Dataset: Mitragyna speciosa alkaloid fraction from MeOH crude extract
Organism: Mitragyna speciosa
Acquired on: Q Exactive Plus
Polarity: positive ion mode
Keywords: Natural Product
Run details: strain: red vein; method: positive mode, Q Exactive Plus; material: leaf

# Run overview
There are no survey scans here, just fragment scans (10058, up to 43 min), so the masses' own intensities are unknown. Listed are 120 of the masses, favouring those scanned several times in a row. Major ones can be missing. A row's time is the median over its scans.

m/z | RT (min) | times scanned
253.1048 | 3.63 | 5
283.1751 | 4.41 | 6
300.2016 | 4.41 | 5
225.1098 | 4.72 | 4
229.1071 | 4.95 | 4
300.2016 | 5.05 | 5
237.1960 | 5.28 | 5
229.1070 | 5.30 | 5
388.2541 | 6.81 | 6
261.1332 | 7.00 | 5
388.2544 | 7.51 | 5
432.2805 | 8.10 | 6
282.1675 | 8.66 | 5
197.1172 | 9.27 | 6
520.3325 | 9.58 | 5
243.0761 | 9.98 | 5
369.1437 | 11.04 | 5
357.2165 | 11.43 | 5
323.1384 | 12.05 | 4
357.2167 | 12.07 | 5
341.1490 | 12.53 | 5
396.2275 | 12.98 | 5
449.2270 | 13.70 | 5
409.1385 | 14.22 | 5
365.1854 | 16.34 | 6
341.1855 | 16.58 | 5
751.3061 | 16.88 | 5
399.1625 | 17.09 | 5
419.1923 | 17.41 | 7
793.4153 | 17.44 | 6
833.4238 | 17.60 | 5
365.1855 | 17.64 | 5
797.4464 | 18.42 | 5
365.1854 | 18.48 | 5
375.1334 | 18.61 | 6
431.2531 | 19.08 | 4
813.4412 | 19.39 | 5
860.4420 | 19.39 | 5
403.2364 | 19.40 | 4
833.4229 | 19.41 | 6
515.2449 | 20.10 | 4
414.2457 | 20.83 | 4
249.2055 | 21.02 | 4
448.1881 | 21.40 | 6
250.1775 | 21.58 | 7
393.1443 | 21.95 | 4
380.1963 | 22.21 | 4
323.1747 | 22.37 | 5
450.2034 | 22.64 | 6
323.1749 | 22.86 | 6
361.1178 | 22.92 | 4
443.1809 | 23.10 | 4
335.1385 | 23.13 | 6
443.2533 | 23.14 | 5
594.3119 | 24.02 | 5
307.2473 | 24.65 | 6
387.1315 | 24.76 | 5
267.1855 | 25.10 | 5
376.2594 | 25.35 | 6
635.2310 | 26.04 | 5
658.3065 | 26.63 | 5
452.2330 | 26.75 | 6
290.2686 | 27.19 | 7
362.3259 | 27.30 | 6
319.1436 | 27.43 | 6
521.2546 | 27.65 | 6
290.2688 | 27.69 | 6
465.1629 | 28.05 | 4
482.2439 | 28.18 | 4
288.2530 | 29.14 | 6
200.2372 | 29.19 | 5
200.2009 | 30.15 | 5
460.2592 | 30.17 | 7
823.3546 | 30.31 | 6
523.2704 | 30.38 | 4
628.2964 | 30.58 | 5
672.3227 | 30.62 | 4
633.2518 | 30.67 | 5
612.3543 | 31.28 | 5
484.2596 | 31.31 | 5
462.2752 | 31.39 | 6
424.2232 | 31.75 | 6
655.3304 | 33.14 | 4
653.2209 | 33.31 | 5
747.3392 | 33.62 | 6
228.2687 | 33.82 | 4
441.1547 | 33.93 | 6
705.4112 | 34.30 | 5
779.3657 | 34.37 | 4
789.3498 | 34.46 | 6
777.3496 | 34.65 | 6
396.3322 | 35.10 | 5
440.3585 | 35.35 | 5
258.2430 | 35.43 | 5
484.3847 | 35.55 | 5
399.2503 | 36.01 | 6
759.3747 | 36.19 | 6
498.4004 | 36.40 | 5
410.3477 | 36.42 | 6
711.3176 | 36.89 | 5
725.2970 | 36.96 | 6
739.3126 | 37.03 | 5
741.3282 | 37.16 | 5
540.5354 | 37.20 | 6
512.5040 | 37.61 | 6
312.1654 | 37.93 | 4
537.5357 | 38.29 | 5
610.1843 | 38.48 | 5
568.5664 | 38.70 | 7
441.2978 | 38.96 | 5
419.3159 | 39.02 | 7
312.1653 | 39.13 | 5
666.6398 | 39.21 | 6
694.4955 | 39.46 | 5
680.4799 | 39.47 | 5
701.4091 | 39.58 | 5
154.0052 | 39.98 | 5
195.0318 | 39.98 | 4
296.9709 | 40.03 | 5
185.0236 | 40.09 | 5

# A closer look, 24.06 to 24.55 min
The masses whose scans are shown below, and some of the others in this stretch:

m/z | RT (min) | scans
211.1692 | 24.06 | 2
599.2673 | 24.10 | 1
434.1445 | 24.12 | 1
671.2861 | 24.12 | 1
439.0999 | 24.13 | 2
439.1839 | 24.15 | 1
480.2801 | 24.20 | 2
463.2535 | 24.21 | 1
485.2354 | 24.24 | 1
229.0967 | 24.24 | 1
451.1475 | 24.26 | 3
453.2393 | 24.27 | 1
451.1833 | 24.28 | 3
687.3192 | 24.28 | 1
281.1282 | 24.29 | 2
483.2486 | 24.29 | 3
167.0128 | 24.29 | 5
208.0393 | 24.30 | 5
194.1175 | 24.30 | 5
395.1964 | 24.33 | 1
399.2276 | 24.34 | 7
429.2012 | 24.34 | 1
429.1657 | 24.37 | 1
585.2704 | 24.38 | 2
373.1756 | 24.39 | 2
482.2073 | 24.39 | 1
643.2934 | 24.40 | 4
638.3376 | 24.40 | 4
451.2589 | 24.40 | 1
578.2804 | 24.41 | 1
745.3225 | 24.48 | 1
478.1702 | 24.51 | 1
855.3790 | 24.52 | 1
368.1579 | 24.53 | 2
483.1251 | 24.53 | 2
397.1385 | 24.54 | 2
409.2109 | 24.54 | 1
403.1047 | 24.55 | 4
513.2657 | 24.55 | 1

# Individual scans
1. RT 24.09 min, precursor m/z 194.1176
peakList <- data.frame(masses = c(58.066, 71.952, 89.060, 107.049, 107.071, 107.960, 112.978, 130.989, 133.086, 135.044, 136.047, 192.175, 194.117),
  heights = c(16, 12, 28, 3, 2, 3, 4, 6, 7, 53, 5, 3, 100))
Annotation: Ion formula probably C11H16NO2+. The call may need more than this one scan.
Candidates, with the chance of each:
- (3-carboxyphenyl)methyl-trimethylazanium, C[N+](C)(C)Cc1cccc(C(=O)O)c1 as [M]+, p=0.16
- (4-carboxyphenyl)methyl-trimethylazanium, C[N+](C)(C)Cc1ccc(C(=O)O)cc1 as [M]+, p=0.12
- 1,3-Benzodioxolylbutanamine, CCC(N)Cc1ccc2c(c1)OCO2 as [M+H]+, p=0.08
- something else, p=0.64
Assigned peaks:
- 194.117: C11H16NO2+ (precursor)
- 135.044: C8H7O2+ loss of C3H9N
- 107.049: C7H7O+ loss of C4H9NO
- 58.066: C3H8N+

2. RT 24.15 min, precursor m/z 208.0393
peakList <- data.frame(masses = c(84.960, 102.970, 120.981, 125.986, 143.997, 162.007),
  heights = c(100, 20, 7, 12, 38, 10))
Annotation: Probably not a sample metabolite as such: calcium adduct ion, CaC7H10N3O2+.

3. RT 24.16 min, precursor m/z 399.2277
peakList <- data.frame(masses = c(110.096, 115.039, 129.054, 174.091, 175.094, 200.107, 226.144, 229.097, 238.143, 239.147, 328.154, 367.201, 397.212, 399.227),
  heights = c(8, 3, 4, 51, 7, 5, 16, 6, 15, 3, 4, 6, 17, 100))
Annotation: Formula C23H30N2O4, ion [M+H]+. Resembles Mitragynine (CCC1CN2CCc3c([nH]c4cccc(OC)c34)C2CC1C(=COC)C(=O)OC) but not peak for peak; possibly an isomer. Class: Alkaloids and derivatives > Corynanthean-type alkaloids.
Assigned peaks:
- 399.227: C23H31N2O4+ (precursor)
- 367.201: C22H27N2O3+ loss of CH4O
- 328.154: C19H22NO4+ loss of C4H9N
- 238.143: C13H20NO3+
- 226.144: C12H20NO3+
- 200.107: C13H14NO+
- 174.091: C11H12NO+
- 129.054: C6H9O3+
- 110.096: C7H12N+

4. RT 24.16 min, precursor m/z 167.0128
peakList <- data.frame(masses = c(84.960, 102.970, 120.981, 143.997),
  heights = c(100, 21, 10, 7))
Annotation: Likely inorganic or metal-containing ion.

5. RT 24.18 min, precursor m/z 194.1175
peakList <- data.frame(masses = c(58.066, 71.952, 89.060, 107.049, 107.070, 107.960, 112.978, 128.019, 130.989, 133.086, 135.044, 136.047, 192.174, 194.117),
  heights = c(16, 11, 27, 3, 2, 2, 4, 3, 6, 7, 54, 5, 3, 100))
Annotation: Ion formula probably C11H16NO2+. The call may need more than this one scan.
Candidates, with the chance of each:
- (3-carboxyphenyl)methyl-trimethylazanium, C[N+](C)(C)Cc1cccc(C(=O)O)c1 as [M]+, p=0.16
- (4-carboxyphenyl)methyl-trimethylazanium, C[N+](C)(C)Cc1ccc(C(=O)O)cc1 as [M]+, p=0.12
- 1,3-Benzodioxolylbutanamine, CCC(N)Cc1ccc2c(c1)OCO2 as [M+H]+, p=0.08
- something else, p=0.64
Assigned peaks:
- 194.117: C11H16NO2+ (precursor)
- 135.044: C8H7O2+ loss of C3H9N
- 107.049: C7H7O+ loss of C4H9NO
- 58.066: C3H8N+

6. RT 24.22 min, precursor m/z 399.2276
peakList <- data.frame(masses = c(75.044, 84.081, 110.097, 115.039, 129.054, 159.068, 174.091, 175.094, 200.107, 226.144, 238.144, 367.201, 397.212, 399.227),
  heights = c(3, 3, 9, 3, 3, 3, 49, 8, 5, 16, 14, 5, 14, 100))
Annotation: Level 3: C23H30N2O4 | [M+H]+ | Mitragynine or isomer | c12c([nH]c3cccc(OC)c13)C1CC(C(=COC)C(=O)OC)C(CC)CN1CC2. Compound class: Corynanthean-type alkaloids.
Assigned peaks:
- 399.227: C23H31N2O4+ (precursor)
- 367.201: C22H27N2O3+ loss of CH4O
- 238.144: C13H20NO3+
- 226.144: C12H20NO3+
- 200.107: C13H14NO+
- 174.091: C11H12NO+
- 129.054: C6H9O3+
- 110.097: C7H12N+
- 84.081: C5H10N+

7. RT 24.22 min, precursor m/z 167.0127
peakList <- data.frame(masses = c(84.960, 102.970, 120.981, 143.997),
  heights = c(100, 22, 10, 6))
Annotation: Likely inorganic or metal-containing ion.

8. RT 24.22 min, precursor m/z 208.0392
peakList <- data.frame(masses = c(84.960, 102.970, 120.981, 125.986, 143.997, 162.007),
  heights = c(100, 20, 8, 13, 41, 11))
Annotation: Probably not a sample metabolite as such: calcium adduct ion, CaC7H10N3O2+.

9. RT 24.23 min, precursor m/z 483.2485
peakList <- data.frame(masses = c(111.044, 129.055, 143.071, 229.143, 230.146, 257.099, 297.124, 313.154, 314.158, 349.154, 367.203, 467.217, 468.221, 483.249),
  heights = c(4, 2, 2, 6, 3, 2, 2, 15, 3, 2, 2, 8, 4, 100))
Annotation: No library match. No formula scored well. Low-mass fragments fit 143.071 C7H11O3+.

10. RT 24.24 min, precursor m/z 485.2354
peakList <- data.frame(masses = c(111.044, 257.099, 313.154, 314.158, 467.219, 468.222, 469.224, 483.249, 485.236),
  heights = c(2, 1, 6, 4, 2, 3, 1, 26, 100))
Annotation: Ion formula C22H38NaO10+; adduct and structure open. This ion alone may not settle the call.

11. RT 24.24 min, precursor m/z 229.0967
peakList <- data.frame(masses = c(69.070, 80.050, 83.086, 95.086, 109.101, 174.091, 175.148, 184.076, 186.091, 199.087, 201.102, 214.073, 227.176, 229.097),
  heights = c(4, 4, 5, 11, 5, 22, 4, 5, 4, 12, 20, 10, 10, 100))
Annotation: Ion C13H13N2O2+, likely [M+H]+ of C13H12N2O2; structure open.
Candidates for C13H12N2O2 [M+H]+, with the chance of each:
- 7-methoxy-4,9-dihydro-3H-pyrido[3,4-b]indole-1-carbaldehyde, COc1ccc2c3c([nH]c2c1)C(C=O)=NCC3, p=0.13
- something else, p=0.87
Assigned peaks:
- 229.097: C13H13N2O2+ (precursor)
- 214.073: C12H10N2O2+•
- 201.102: C12H13N2O+ loss of CO
- 199.087: C12H11N2O+ loss of CH2O
- 186.091: C12H12NO+ loss of HNCO
- 184.076: C12H10NO+ loss of CH3NO
- 174.091: C11H12NO+ loss of C2HNO
- 80.050: C5H6N+
- 69.070: C5H9+

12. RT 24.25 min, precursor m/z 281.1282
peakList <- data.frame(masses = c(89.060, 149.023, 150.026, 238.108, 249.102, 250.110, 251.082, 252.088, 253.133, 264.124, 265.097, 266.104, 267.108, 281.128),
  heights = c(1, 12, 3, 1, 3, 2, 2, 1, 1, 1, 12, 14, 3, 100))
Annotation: Ion formula probably C17H17N2O2+.
Assigned peaks:
- 281.128: C17H17N2O2+ (precursor)
- 266.104: C16H14N2O2+•
- 265.097: C16H13N2O2+ loss of CH4
- 253.133: C16H17N2O+ loss of CO
- 251.082: C15H11N2O2+ loss of C2H6
- 250.110: C16H14N2O+•
- 249.102: C16H13N2O+ loss of CH4O

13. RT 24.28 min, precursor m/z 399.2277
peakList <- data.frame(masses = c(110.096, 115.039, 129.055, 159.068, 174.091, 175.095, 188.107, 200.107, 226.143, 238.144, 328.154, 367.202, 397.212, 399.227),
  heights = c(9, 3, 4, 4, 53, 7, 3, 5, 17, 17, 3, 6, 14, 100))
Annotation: [M+H]+ of Mitragynine (C23H30N2O4); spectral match. CCC1CN2CCc3c([nH]c4cccc(OC)c34)C2CC1C(=COC)C(=O)OC Stereochemistry is not determined. Compound class: Alkaloids and derivatives / Corynanthean-type alkaloids.
Assigned peaks:
- 399.227: C23H31N2O4+ (precursor)
- 367.202: C22H27N2O3+ loss of CH4O
- 328.154: C19H22NO4+ loss of C4H9N
- 238.144: C13H20NO3+
- 226.143: C12H20NO3+
- 200.107: C13H14NO+
- 188.107: C12H14NO+
- 174.091: C11H12NO+
- 129.055: C6H9O3+
- 110.096: C7H12N+

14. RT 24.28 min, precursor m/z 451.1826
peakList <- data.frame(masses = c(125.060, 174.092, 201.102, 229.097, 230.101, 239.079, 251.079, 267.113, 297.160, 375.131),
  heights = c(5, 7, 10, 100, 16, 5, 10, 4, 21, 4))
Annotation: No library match. Candidate ion formulas, none certain: C20H27N4O8+, score 0.12.

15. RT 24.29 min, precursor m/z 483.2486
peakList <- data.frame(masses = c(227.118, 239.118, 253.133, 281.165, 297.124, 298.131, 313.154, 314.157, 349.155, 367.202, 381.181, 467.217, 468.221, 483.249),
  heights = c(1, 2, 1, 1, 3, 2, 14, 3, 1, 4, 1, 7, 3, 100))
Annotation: Ion formula probably C27H35N2O6+.
Assigned peaks:
- 483.249: C27H35N2O6+ (precursor)
- 467.217: C26H31N2O6+ loss of CH4
- 381.181: C22H25N2O4+
- 367.202: C22H27N2O3+
- 349.155: C21H21N2O3+
- 313.154: C18H21N2O3+
- 298.131: C17H18N2O3+•
- 297.124: C17H17N2O3+
- 281.165: C18H21N2O+
- 253.133: C16H17N2O+
- 239.118: C15H15N2O+
- 227.118: C14H15N2O+

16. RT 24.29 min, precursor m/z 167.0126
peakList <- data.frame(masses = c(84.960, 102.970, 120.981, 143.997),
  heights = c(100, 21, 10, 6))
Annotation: Likely inorganic or metal-containing ion.

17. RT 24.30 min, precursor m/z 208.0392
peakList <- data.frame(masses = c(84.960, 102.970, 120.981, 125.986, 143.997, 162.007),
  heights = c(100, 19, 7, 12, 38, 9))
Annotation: Probably not a sample metabolite as such: calcium adduct ion, CaC7H10N3O2+.

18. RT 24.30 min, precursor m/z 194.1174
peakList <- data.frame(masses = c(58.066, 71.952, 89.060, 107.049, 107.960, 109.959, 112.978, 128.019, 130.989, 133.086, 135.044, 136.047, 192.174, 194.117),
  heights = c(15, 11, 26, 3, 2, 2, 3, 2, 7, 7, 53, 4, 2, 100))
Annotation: Ion formula probably C11H16NO2+. The call may need more than this one scan.
Assigned peaks:
- 194.117: C11H16NO2+ (precursor)
- 135.044: C8H7O2+ loss of C3H9N
- 107.049: C7H7O+ loss of C4H9NO
- 58.066: C3H8N+

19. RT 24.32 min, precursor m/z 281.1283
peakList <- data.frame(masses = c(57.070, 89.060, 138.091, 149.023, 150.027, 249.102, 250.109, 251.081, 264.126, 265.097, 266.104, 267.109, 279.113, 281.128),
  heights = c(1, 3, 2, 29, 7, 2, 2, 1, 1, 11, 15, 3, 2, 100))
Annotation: Ion formula probably C17H17N2O2+.

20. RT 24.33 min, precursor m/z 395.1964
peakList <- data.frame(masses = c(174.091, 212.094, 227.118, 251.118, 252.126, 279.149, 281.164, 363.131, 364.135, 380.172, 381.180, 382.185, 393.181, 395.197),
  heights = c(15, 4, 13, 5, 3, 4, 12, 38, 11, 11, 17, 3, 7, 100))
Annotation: Ion C23H27N2O4+, likely [M+H]+ of C23H26N2O4; structure open.
Assigned peaks:
- 395.197: C23H27N2O4+ (precursor)
- 381.180: C22H25N2O4+ loss of CH2
- 380.172: C22H24N2O4+•
- 281.164: C18H21N2O+
- 279.149: C18H19N2O+
- 251.118: C16H15N2O+
- 227.118: C14H15N2O+
- 212.094: C13H12N2O+•
- 174.091: C11H12NO+

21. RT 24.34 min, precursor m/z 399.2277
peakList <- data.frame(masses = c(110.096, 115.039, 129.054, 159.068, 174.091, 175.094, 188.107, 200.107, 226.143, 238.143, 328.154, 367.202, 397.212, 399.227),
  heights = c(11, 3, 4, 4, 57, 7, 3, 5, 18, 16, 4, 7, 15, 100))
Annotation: [M+H]+ of Mitragynine (C23H30N2O4); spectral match. CCC1CN2CCc3c([nH]c4cccc(OC)c34)C2CC1C(=COC)C(=O)OC Isomers are not excluded. Class: Alkaloids and derivatives > Corynanthean-type alkaloids.
Assigned peaks:
- 399.227: C23H31N2O4+ (precursor)
- 367.202: C22H27N2O3+ loss of CH4O
- 328.154: C19H22NO4+ loss of C4H9N
- 238.143: C13H20NO3+
- 226.143: C12H20NO3+
- 200.107: C13H14NO+
- 188.107: C12H14NO+
- 174.091: C11H12NO+
- 129.054: C6H9O3+
- 110.096: C7H12N+

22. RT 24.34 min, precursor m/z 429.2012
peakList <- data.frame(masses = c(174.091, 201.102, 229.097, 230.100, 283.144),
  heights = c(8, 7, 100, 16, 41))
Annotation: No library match. No formula scored well. Losses from the precursor: C6H10O4 to 283.144.

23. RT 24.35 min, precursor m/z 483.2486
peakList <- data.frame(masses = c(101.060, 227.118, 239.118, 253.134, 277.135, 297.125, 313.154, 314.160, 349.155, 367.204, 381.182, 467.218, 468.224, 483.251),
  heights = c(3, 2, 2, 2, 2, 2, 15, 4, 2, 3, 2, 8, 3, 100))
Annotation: Ion formula probably C27H35N2O6+.
Assigned peaks:
- 483.251: C27H35N2O6+ (precursor)
- 467.218: C26H31N2O6+ loss of CH4
- 381.182: C22H25N2O4+
- 367.204: C22H27N2O3+
- 349.155: C21H21N2O3+
- 313.154: C18H21N2O3+
- 277.135: C18H17N2O+
- 253.134: C16H17N2O+
- 239.118: C15H15N2O+
- 227.118: C14H15N2O+
- 101.060: C5H9O2+

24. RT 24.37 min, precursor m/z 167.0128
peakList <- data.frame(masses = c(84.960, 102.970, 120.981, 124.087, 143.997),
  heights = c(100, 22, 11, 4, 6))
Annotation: Likely inorganic or metal-containing ion.

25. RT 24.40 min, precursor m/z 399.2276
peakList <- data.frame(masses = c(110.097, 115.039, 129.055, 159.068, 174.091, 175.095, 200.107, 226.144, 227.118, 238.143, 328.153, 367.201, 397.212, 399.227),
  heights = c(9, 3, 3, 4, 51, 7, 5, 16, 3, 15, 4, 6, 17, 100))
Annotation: Neutral formula C23H30N2O4 ([M+H]+); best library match Mitragynine, SMILES CCC1CN2CCc3c([nH]c4cccc(OC)c34)C2CC1C(=COC)C(=O)OC. Belongs to Alkaloids and derivatives > Corynanthean-type alkaloids.
Assigned peaks:
- 399.227: C23H31N2O4+ (precursor)
- 367.201: C22H27N2O3+ loss of CH4O
- 328.153: C19H22NO4+ loss of C4H9N
- 238.143: C13H20NO3+
- 226.144: C12H20NO3+
- 200.107: C13H14NO+
- 174.091: C11H12NO+
- 129.055: C6H9O3+
- 110.097: C7H12N+

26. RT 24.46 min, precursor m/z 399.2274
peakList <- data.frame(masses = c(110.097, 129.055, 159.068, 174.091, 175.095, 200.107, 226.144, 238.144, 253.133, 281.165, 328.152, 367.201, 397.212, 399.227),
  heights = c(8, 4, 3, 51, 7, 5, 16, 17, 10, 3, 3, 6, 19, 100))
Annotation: Formula C23H30N2O4, ion [M+H]+. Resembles Mitragynine (C1(CC)CN2CCc3c([nH]c4cccc(OC)c34)C2CC1C(=COC)C(=O)OC) but not peak for peak; possibly an isomer. Compound class: Alkaloids and derivatives > Corynanthean-type alkaloids.
Assigned peaks:
- 399.227: C23H31N2O4+ (precursor)
- 367.201: C22H27N2O3+ loss of CH4O
- 238.144: C13H20NO3+
- 226.144: C12H20NO3+
- 200.107: C13H14NO+
- 174.091: C11H12NO+
- 129.055: C6H9O3+
- 110.097: C7H12N+

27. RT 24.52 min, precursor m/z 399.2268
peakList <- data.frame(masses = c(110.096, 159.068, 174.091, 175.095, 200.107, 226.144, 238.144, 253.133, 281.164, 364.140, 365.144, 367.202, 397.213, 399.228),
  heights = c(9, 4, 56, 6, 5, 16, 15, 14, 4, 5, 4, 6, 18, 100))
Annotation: Level 3: C23H30N2O4 | [M+H]+ | Mitragynine or isomer | CCC1CN2CCc3c([nH]c4cccc(OC)c34)C2CC1C(=COC)C(=O)OC. (Corynanthean-type alkaloids).
Assigned peaks:
- 399.228: C23H31N2O4+ (precursor)
- 367.202: C22H27N2O3+ loss of CH4O
- 238.144: C13H20NO3+
- 226.144: C12H20NO3+
- 200.107: C13H14NO+
- 174.091: C11H12NO+
- 110.096: C7H12N+

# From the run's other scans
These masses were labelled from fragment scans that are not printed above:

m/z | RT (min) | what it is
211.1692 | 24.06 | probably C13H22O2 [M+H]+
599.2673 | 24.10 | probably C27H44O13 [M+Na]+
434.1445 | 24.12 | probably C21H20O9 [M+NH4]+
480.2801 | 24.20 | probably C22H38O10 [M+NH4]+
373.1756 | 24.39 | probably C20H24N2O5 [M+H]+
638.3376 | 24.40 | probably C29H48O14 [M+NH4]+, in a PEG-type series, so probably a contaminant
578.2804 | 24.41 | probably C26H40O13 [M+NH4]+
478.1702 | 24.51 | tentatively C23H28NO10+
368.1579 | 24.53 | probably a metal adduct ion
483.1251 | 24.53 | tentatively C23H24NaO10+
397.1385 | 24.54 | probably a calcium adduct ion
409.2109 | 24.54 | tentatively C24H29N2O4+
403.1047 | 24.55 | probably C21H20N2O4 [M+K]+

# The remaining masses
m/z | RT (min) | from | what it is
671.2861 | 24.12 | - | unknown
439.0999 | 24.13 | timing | probably [M+Na]+ of the molecule that gives 434.1445 (C21H20O9)
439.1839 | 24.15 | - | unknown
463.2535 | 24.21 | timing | probably [M+H]+ of the molecule that gives 480.2801 (C22H38O10)
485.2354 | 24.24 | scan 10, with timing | probably [M+Na]+ of the molecule that gives 480.2801 (C22H38O10)
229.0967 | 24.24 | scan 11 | probably C13H12N2O2 [M+H]+
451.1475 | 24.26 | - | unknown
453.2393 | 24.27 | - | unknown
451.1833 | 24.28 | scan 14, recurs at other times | unknown (perhaps background, or a peak's tail)
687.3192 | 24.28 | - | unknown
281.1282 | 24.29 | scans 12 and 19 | tentatively C17H17N2O2+
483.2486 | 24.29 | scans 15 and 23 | tentatively C27H35N2O6+
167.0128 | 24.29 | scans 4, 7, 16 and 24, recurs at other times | probably an inorganic or metal-containing ion (perhaps background, or a peak's tail)
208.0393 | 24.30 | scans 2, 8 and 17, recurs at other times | probably a calcium adduct ion (perhaps background, or a peak's tail)
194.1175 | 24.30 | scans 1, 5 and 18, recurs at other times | tentatively C11H16NO2+ (perhaps background, or a peak's tail)
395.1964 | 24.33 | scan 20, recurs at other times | probably C23H26N2O4 [M+H]+ (perhaps background, or a peak's tail)
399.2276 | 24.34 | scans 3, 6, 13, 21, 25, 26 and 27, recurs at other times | putatively Mitragynine, C23H30N2O4 [M+H]+ (perhaps background, or a peak's tail)
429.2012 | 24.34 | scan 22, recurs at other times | unknown (perhaps background, or a peak's tail)
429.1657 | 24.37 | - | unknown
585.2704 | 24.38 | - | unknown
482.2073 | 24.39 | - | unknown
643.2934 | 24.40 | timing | probably [M+Na]+ of the molecule that gives 638.3376 (C29H48O14), in a PEG-type series, so probably a contaminant
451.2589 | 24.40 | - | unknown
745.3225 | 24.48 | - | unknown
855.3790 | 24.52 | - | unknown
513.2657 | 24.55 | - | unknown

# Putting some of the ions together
- At 24.12 min, 2 masses probably come from one molecule, C21H20O9: 434.1445 [M+NH4]+ and 439.0999 [M+Na]+.
- At 24.20 min, 3 masses probably come from one molecule, C22H38O10: 480.2801 [M+NH4]+, 463.2535 [M+H]+ and 485.2354 [M+Na]+.
- At 24.40 min, 2 masses probably come from one molecule, C29H48O14, in a PEG-type series, so probably a contaminant: 638.3376 [M+NH4]+ and 643.2934 [M+Na]+.